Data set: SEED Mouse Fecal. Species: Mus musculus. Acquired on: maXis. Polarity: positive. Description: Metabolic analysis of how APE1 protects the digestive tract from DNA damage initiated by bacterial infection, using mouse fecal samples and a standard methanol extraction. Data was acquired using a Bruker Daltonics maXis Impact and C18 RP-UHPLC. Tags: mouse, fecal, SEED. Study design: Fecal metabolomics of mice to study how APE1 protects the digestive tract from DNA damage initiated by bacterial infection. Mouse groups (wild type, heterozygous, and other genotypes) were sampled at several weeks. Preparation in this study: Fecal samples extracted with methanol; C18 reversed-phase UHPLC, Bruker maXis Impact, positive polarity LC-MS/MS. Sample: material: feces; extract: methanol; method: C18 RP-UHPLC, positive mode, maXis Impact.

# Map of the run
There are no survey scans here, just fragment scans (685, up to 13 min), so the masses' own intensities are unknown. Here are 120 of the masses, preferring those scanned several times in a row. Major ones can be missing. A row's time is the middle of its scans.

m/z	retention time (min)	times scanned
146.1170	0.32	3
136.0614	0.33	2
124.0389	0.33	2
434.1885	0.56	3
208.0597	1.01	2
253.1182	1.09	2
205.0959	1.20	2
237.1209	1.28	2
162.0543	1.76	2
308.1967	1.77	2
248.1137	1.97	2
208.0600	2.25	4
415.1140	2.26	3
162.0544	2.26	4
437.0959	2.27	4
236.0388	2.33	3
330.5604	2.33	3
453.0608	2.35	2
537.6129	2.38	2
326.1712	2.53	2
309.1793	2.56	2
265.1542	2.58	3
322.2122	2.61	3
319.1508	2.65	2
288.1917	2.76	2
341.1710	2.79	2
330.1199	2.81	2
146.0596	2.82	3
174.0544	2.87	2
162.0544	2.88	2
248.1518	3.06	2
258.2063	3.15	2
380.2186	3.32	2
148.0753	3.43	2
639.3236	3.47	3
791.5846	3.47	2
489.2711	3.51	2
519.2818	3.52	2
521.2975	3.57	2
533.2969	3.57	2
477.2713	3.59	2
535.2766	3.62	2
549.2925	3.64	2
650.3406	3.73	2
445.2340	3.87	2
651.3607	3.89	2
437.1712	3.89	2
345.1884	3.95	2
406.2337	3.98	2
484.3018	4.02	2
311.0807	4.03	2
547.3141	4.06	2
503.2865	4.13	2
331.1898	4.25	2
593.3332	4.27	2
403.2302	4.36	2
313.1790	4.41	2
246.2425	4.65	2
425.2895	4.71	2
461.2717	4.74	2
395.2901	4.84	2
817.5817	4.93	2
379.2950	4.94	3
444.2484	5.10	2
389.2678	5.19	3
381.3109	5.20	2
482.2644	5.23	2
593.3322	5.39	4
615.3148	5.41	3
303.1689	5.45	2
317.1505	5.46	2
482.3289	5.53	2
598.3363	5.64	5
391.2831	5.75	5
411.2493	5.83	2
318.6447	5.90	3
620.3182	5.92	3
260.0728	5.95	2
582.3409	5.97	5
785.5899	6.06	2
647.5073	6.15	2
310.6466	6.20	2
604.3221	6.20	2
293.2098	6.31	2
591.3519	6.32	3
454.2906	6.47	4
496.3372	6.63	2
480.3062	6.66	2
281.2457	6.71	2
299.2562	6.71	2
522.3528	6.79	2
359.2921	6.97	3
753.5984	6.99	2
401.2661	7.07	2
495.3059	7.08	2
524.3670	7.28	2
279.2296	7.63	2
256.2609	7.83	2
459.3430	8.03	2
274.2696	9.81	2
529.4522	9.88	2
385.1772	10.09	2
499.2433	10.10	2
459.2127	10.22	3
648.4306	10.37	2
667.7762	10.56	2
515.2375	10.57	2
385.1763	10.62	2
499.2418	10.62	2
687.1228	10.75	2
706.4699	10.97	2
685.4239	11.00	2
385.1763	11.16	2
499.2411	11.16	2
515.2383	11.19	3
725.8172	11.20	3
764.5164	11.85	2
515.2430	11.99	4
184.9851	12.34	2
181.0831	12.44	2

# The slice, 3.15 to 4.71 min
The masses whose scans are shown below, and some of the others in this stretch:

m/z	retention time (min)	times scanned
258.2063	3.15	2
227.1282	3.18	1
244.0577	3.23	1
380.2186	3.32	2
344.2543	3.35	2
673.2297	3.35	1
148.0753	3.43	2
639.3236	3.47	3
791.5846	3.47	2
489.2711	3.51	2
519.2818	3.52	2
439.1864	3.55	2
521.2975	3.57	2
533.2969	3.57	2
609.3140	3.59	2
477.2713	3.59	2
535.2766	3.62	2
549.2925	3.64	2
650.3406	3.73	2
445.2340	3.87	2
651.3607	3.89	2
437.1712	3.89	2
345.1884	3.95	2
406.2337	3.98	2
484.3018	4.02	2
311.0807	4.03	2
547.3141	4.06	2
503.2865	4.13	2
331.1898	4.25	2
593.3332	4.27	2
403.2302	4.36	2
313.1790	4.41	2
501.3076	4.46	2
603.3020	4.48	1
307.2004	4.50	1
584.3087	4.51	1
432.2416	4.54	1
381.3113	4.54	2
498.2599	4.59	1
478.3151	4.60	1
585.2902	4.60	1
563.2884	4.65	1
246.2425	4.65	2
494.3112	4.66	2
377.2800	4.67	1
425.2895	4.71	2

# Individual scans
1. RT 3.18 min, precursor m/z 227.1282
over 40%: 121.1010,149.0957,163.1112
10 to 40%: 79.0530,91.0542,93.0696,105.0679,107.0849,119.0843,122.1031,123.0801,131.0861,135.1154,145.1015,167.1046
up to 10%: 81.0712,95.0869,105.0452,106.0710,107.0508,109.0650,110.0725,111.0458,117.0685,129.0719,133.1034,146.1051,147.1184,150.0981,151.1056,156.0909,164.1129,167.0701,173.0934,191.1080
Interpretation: Likely formula C12H18O4 ([M+H]+, ion C12H19O4+). Confidence 0.92.
Annotated peaks: 79.0530 C6H7+; 91.0542 C7H7+; 93.0696 C7H9+; 107.0849 C8H11+; 109.0650 C7H9O+; 119.0843 C9H11+; 121.1010 C9H13+; 123.0801 C8H11O+; 131.0861 C10H11+; 135.1154 C10H15+ (loss of C2H4O4); 145.1015 C11H13+; 149.0957 C10H13O+ (loss of C2H6O3); 163.1112 C11H15O+ (loss of CH2O2 + H2O); 167.0701 C9H11O3+ (loss of C3H8O); 167.1046 C10H15O2+ (loss of C2H4O2)
Chance of each structure for C12H18O4 [M+H]+: 12-hydroxyjasmonic acid, O=C(O)CC1CCC(=O)C1CC=CCCO (16%); 5-[4-(5-oxooxolan-2-yl)butyl]oxolan-2-one, O=C1CCC(CCCCC2CCC(=O)O2)O1 (10%); 3-(2-oxo-1-oxaspiro[4.5]decan-4-yl)propanoic acid, O=C(O)CCC1CC(=O)OC12CCCCC2 (3%); other (71%)

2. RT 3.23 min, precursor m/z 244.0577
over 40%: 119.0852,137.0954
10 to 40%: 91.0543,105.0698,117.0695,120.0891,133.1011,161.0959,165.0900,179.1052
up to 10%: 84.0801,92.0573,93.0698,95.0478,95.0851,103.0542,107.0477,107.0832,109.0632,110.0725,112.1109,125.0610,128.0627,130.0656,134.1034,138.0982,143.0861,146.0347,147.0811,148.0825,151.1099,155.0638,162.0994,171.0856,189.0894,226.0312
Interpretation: Likely formula C11H11NO4 ([M+Na]+, ion C11H11NNaO4+). This ion alone may not settle the call. Confidence 0.92.
Annotated peaks: 91.0543 C7H7+; 93.0698 C7H9+; 105.0698 C8H9+; 117.0695 C9H9+; 119.0852 C9H11+; 147.0811 C10H11O+ (loss of CNNaO3)

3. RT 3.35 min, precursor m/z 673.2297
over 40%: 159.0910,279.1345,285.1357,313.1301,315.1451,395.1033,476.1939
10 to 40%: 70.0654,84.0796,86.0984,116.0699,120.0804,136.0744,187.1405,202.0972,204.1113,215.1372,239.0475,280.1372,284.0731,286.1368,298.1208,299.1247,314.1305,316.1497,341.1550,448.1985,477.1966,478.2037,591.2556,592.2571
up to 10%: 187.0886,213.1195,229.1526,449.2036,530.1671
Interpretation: Likely formula C30H36N6O10S ([M+H]+, ion C30H37N6O10S+). Confidence 0.90. Class: Polypeptides.
Annotated peaks: 70.0654 C4H8N+; 84.0796 C5H10N+; 116.0699 C5H10NO2+; 120.0804 C8H10N+; 136.0744 C8H10NO+; 159.0910 C10H11N2+; 187.0886 C8H15N2OS+; 202.0972 C11H12N3O+; 204.1113 C11H14N3O+; 213.1195 C5H17N4O5+; 215.1372 C10H19N2O3+; 229.1526 C11H21N2O3+; 591.2556 C30H35N6O7+ (loss of H2O3S)

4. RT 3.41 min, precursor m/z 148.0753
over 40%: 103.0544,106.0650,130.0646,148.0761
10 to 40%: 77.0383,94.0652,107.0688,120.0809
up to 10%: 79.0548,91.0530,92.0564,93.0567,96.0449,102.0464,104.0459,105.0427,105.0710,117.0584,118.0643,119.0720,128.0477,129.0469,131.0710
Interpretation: Ion formula C9H10NO+; adduct and structure open. Confidence 1.00. Class: Quinolines and derivatives.
Annotated peaks: 77.0383 C6H5+ (loss of C3H5NO); 79.0548 C6H7+ (loss of C3H3NO); 91.0530 C7H7+ (loss of C2H3NO); 94.0652 C6H8N+ (loss of C3H2O); 103.0544 C8H7+ (loss of CH3NO); 106.0650 C7H8N+ (loss of C2H2O); 118.0643 C8H8N+ (loss of CH2O); 120.0809 C8H10N+ (loss of CO); 130.0646 C9H8N+ (loss of H2O); 148.0761 precursor

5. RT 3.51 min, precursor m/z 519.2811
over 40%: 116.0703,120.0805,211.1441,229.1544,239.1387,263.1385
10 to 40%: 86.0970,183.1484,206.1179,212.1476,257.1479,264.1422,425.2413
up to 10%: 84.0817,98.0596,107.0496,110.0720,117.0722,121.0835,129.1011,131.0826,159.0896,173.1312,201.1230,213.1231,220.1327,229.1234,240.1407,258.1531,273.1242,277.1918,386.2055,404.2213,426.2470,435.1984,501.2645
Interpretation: Likely formula C26H38N4O7 ([M+H]+, ion C26H39N4O7+). Confidence 0.90. Class: Carboxylic acids and derivatives.
Annotated peaks: 86.0970 C5H12N+; 98.0596 C5H8NO+; 116.0703 C5H10NO2+; 120.0805 C8H10N+; 129.1011 C6H13N2O+; 159.0896 C10H11N2+; 173.1312 C13H17+; 183.1484 C10H19N2O+; 201.1230 C9H17N2O3+; 206.1179 C12H16NO2+; 211.1441 C11H19N2O2+; 220.1327 C13H18NO2+; 229.1234 C15H17O2+; 229.1544 C11H21N2O3+; 239.1387 C12H19N2O3+; 257.1479 C12H21N2O4+; 263.1385 C14H19N2O3+; 386.2055 C21H28N3O4+; 426.2470 C22H36NO7+ (loss of C4H3N3)

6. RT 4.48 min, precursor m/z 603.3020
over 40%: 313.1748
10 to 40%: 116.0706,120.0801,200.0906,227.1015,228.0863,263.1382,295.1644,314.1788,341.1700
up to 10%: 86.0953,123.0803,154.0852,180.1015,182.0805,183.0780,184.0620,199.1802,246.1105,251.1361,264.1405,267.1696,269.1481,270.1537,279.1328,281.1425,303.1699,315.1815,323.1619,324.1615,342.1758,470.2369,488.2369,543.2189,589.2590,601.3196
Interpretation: Ion formula probably C30H43N4O9+. Confidence 0.53.
Annotated peaks: 116.0706 C5H10NO2+; 120.0801 C8H10N+; 180.1015 C10H14NO2+; 200.0906 C9H14NO4+; 227.1015 C10H15N2O4+; 228.0863 C10H14NO5+; 263.1382 C14H19N2O3+; 269.1481 C13H21N2O4+; 295.1644 C15H23N2O4+; 303.1699 C17H23N2O3+; 313.1748 C15H25N2O5+; 323.1619 C21H23O3+; 341.1700 C16H25N2O6+; 488.2369 C25H34N3O7+

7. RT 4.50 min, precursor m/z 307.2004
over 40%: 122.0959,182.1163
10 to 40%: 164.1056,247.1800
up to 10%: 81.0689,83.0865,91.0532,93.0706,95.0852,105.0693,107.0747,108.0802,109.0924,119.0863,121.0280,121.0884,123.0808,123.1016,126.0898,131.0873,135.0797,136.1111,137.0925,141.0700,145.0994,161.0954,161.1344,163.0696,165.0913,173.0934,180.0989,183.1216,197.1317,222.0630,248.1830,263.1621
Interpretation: Ion formula probably C17H27N2O3+. Confidence 0.51.
Annotated peaks: 83.0865 C6H11+; 105.0693 C8H9+; 108.0802 C7H10N+; 122.0959 C8H12N+; 126.0898 C7H12NO+; 164.1056 C10H14NO+; 182.1163 C10H16NO2+; 247.1800 C15H23N2O+ (loss of C2H4O2)

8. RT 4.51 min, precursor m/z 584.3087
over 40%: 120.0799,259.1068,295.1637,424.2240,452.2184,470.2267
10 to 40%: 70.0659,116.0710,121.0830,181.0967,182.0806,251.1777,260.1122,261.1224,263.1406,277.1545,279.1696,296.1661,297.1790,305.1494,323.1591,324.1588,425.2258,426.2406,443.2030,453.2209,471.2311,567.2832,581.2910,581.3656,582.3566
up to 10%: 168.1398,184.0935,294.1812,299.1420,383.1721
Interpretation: Mass differences fit NH3 to 567.2832. Small ions: 116.0710 C5H10NO2+, 70.0659 C4H8N+. Possible markers: 70.0659 (proline immonium). Formula candidates: C35H42N3O5+ 0.10. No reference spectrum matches.

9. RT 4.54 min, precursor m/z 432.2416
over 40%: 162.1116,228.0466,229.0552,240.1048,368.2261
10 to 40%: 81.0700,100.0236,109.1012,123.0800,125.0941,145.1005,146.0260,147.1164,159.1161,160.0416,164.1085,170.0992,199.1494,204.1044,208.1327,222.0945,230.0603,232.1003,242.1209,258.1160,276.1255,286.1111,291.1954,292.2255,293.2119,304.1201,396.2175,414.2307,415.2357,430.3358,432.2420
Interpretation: Likely formula C21H37NO6S ([M+H]+, ion C21H38NO6S+). Confidence 0.72.
Annotated peaks: 81.0700 C6H9+; 109.1012 C8H13+; 123.0800 C8H11O+; 125.0941 C8H13O+; 145.1005 C11H13+; 146.0260 C5H8NO2S+; 147.1164 C11H15+; 159.1161 C12H15+; 160.0416 C6H10NO2S+; 162.1116 C7H16NO3+; 164.1085 C7H18NOS+; 170.0992 C9H16NS+; 199.1494 C12H23S+; 204.1044 C9H18NO2S+; 208.1327 C12H18NO2+; 228.0466 C13H10NOS+; 232.1003 C10H18NO3S+; 240.1048 C12H18NO2S+; 242.1209 C12H20NO2S+; 258.1160 C12H20NO3S+; 276.1255 C12H22NO4S+; 286.1111 C13H20NO4S+; 292.2255 C18H30NO2+; 304.1201 C13H22NO5S+; 368.2261 C20H34NO3S+ (loss of CH2O2 + H2O); 396.2175 C21H34NO4S+ (loss of 2 H2O); 414.2307 C21H36NO5S+ (loss of H2O); 432.2420 precursor

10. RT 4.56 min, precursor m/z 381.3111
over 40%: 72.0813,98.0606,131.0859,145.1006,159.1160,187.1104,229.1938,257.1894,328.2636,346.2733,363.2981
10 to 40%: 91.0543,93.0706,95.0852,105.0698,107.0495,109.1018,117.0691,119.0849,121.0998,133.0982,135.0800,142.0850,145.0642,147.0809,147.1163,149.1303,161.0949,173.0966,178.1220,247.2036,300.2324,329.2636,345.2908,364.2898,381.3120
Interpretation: Ion formula probably C22H41N2O3+. Confidence 0.69.
Annotated peaks: 72.0813 C4H10N+; 91.0543 C7H7+; 93.0706 C7H9+; 95.0852 C7H11+; 98.0606 C5H8NO+; 105.0698 C8H9+; 107.0495 C7H7O+; 109.1018 C8H13+; 117.0691 C9H9+; 119.0849 C9H11+; 121.0998 C9H13+; 131.0859 C10H11+; 135.0800 C9H11O+; 142.0850 C7H12NO2+; 145.0642 C10H9O+; 145.1006 C11H13+; 147.0809 C10H11O+; 147.1163 C11H15+; 159.1160 C12H15+; 161.0949 C11H13O+; 173.0966 C12H13O+; 178.1220 C11H16NO+; 187.1104 C13H15O+; 247.2036 C17H27O+; 300.2324 C20H30NO+; 328.2636 C22H34NO+ (loss of 2 H2O + NH3); 345.2908 C22H37N2O+ (loss of 2 H2O); 346.2733 C22H36NO2+ (loss of H2O + NH3); 363.2981 C22H39N2O2+ (loss of H2O); 381.3120 precursor

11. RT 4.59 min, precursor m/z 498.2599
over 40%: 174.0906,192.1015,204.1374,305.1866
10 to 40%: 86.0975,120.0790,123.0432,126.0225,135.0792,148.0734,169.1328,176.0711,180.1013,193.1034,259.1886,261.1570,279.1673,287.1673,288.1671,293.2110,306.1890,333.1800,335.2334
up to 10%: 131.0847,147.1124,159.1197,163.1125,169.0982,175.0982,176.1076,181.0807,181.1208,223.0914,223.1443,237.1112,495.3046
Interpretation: Small ions: 86.0975 C5H12N+. Possible markers: 86.0975 (leucine or isoleucine immonium). No formula scored well. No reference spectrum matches.

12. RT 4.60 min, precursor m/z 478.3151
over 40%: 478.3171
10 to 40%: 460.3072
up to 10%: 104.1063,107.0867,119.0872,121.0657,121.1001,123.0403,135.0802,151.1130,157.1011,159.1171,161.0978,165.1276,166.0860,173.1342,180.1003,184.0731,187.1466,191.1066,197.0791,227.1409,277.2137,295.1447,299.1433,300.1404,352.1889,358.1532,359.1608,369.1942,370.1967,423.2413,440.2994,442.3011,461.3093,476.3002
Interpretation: Mass differences fit H2O to 460.3072. Small ions: 159.1171 C12H15+, 157.1011 C12H13+, 104.1063 C5H14NO+. Possible markers: 104.1063 (choline). No formula scored well. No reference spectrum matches.

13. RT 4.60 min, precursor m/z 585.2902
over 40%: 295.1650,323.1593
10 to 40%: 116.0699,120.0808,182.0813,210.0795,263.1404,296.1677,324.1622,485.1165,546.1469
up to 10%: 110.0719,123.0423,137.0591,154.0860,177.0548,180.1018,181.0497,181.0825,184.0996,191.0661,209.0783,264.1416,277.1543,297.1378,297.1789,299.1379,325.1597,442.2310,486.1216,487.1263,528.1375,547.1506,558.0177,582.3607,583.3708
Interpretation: Likely formula C30H40N4O8 ([M+H]+, ion C30H41N4O8+). This scan alone may not settle the call. Confidence 0.71.
Annotated peaks: 110.0719 C5H8N3+; 116.0699 C5H10NO2+; 120.0808 C8H10N+; 137.0591 C8H9O2+; 154.0860 C8H12NO2+; 177.0548 C10H9O3+; 180.1018 C10H14NO2+; 181.0825 C5H13N2O5+; 182.0813 C9H12NO3+; 191.0661 C6H11N2O5+; 277.1543 C15H21N2O3+; 295.1650 C15H23N2O4+; 297.1789 C15H25N2O4+; 299.1379 C17H19N2O3+; 323.1593 C16H23N2O5+; 325.1597 C12H25N2O8+; 442.2310 C24H32N3O5+

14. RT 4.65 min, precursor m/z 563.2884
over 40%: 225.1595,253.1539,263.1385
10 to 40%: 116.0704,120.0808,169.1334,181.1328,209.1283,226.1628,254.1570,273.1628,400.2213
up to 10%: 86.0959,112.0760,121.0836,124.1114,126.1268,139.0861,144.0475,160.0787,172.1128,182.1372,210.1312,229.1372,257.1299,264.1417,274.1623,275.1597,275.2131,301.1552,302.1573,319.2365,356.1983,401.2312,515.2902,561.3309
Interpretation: Ion formula probably C28H43N4O6S+. Confidence 0.53.
Annotated peaks: 116.0704 C5H10NO2+; 120.0808 C8H10N+; 160.0787 C7H14NOS+; 169.1334 C9H17N2O+; 181.1328 C10H17N2O+; 209.1283 C11H17N2O2+; 225.1595 C12H21N2O2+; 229.1372 C11H21N2OS+; 253.1539 C13H21N2O3+; 263.1385 C14H19N2O3+

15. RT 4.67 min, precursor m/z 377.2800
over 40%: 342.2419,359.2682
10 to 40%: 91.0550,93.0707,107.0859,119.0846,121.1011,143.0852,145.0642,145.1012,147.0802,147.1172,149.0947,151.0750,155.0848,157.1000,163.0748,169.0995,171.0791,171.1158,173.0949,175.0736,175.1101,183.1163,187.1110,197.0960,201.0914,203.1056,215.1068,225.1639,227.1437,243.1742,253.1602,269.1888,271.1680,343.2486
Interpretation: Ion formula probably C22H37N2O3+. Confidence 0.75.
Annotated peaks: 91.0550 C7H7+; 93.0707 C7H9+; 107.0859 C8H11+; 119.0846 C9H11+; 121.1011 C9H13+; 143.0852 C11H11+; 145.0642 C10H9O+; 145.1012 C11H13+; 147.0802 C10H11O+; 147.1172 C11H15+; 149.0947 C10H13O+; 151.0750 C9H11O2+; 155.0848 C12H11+; 157.1000 C12H13+; 163.0748 C10H11O2+; 169.0995 C13H13+; 171.0791 C12H11O+; 171.1158 C13H15+; 173.0949 C12H13O+; 175.0736 C11H11O2+; 175.1101 C12H15O+; 183.1163 C14H15+; 187.1110 C13H15O+; 197.0960 C14H13O+; 201.0914 C13H13O2+; 203.1056 C13H15O2+; 243.1742 C17H23O+; 269.1888 C19H25O+; 342.2419 C22H32NO2+ (loss of H2O + NH3); 359.2682 C22H35N2O2+ (loss of H2O)

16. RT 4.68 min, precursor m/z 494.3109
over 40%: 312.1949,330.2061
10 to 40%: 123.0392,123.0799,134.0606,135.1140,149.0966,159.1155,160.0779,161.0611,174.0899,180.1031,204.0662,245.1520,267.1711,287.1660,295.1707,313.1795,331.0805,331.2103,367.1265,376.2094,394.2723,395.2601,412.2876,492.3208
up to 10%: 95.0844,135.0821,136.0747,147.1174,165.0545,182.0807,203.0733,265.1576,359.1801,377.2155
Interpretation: Ion formula C27H44NO7+; adduct and structure open. This scan alone may not settle the call.

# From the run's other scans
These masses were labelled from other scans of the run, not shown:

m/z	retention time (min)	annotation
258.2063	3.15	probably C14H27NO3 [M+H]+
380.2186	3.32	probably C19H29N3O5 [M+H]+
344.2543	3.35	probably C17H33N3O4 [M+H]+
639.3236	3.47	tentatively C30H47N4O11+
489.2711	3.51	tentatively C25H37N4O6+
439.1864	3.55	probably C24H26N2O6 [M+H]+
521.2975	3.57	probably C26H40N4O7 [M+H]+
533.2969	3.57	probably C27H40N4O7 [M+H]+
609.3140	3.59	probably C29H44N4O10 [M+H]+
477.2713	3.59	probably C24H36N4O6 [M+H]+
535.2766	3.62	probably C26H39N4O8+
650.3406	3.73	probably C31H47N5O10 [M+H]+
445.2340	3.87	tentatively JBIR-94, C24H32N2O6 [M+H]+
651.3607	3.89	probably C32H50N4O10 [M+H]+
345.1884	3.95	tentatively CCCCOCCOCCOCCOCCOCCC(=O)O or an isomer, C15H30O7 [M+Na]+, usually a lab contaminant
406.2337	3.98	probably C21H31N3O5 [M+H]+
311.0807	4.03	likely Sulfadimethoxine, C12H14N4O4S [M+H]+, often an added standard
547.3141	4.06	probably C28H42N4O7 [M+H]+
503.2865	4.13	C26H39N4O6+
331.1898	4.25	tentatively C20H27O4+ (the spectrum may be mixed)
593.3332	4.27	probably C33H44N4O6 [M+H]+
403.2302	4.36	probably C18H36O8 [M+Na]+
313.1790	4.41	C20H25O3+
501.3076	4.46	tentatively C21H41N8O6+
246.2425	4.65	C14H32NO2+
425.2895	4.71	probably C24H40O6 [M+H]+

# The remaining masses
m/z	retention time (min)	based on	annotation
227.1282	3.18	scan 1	probably C12H18O4 [M+H]+
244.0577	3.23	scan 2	probably C11H11NO4 [M+Na]+
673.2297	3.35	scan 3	probably C30H36N6O10S [M+H]+
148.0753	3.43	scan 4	C9H10NO+
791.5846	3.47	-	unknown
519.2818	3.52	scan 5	probably C26H38N4O7 [M+H]+
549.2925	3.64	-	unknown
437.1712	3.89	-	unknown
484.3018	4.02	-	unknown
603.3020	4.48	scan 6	tentatively C30H43N4O9+
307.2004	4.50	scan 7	tentatively C17H27N2O3+
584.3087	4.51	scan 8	unknown
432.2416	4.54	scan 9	probably C21H37NO6S [M+H]+
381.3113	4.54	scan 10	tentatively C22H41N2O3+
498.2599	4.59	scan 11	unknown
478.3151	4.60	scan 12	unknown
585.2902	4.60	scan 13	probably C30H40N4O8 [M+H]+
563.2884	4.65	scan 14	tentatively C28H43N4O6S+
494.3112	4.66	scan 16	probably C27H44NO7+
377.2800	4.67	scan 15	tentatively C22H37N2O3+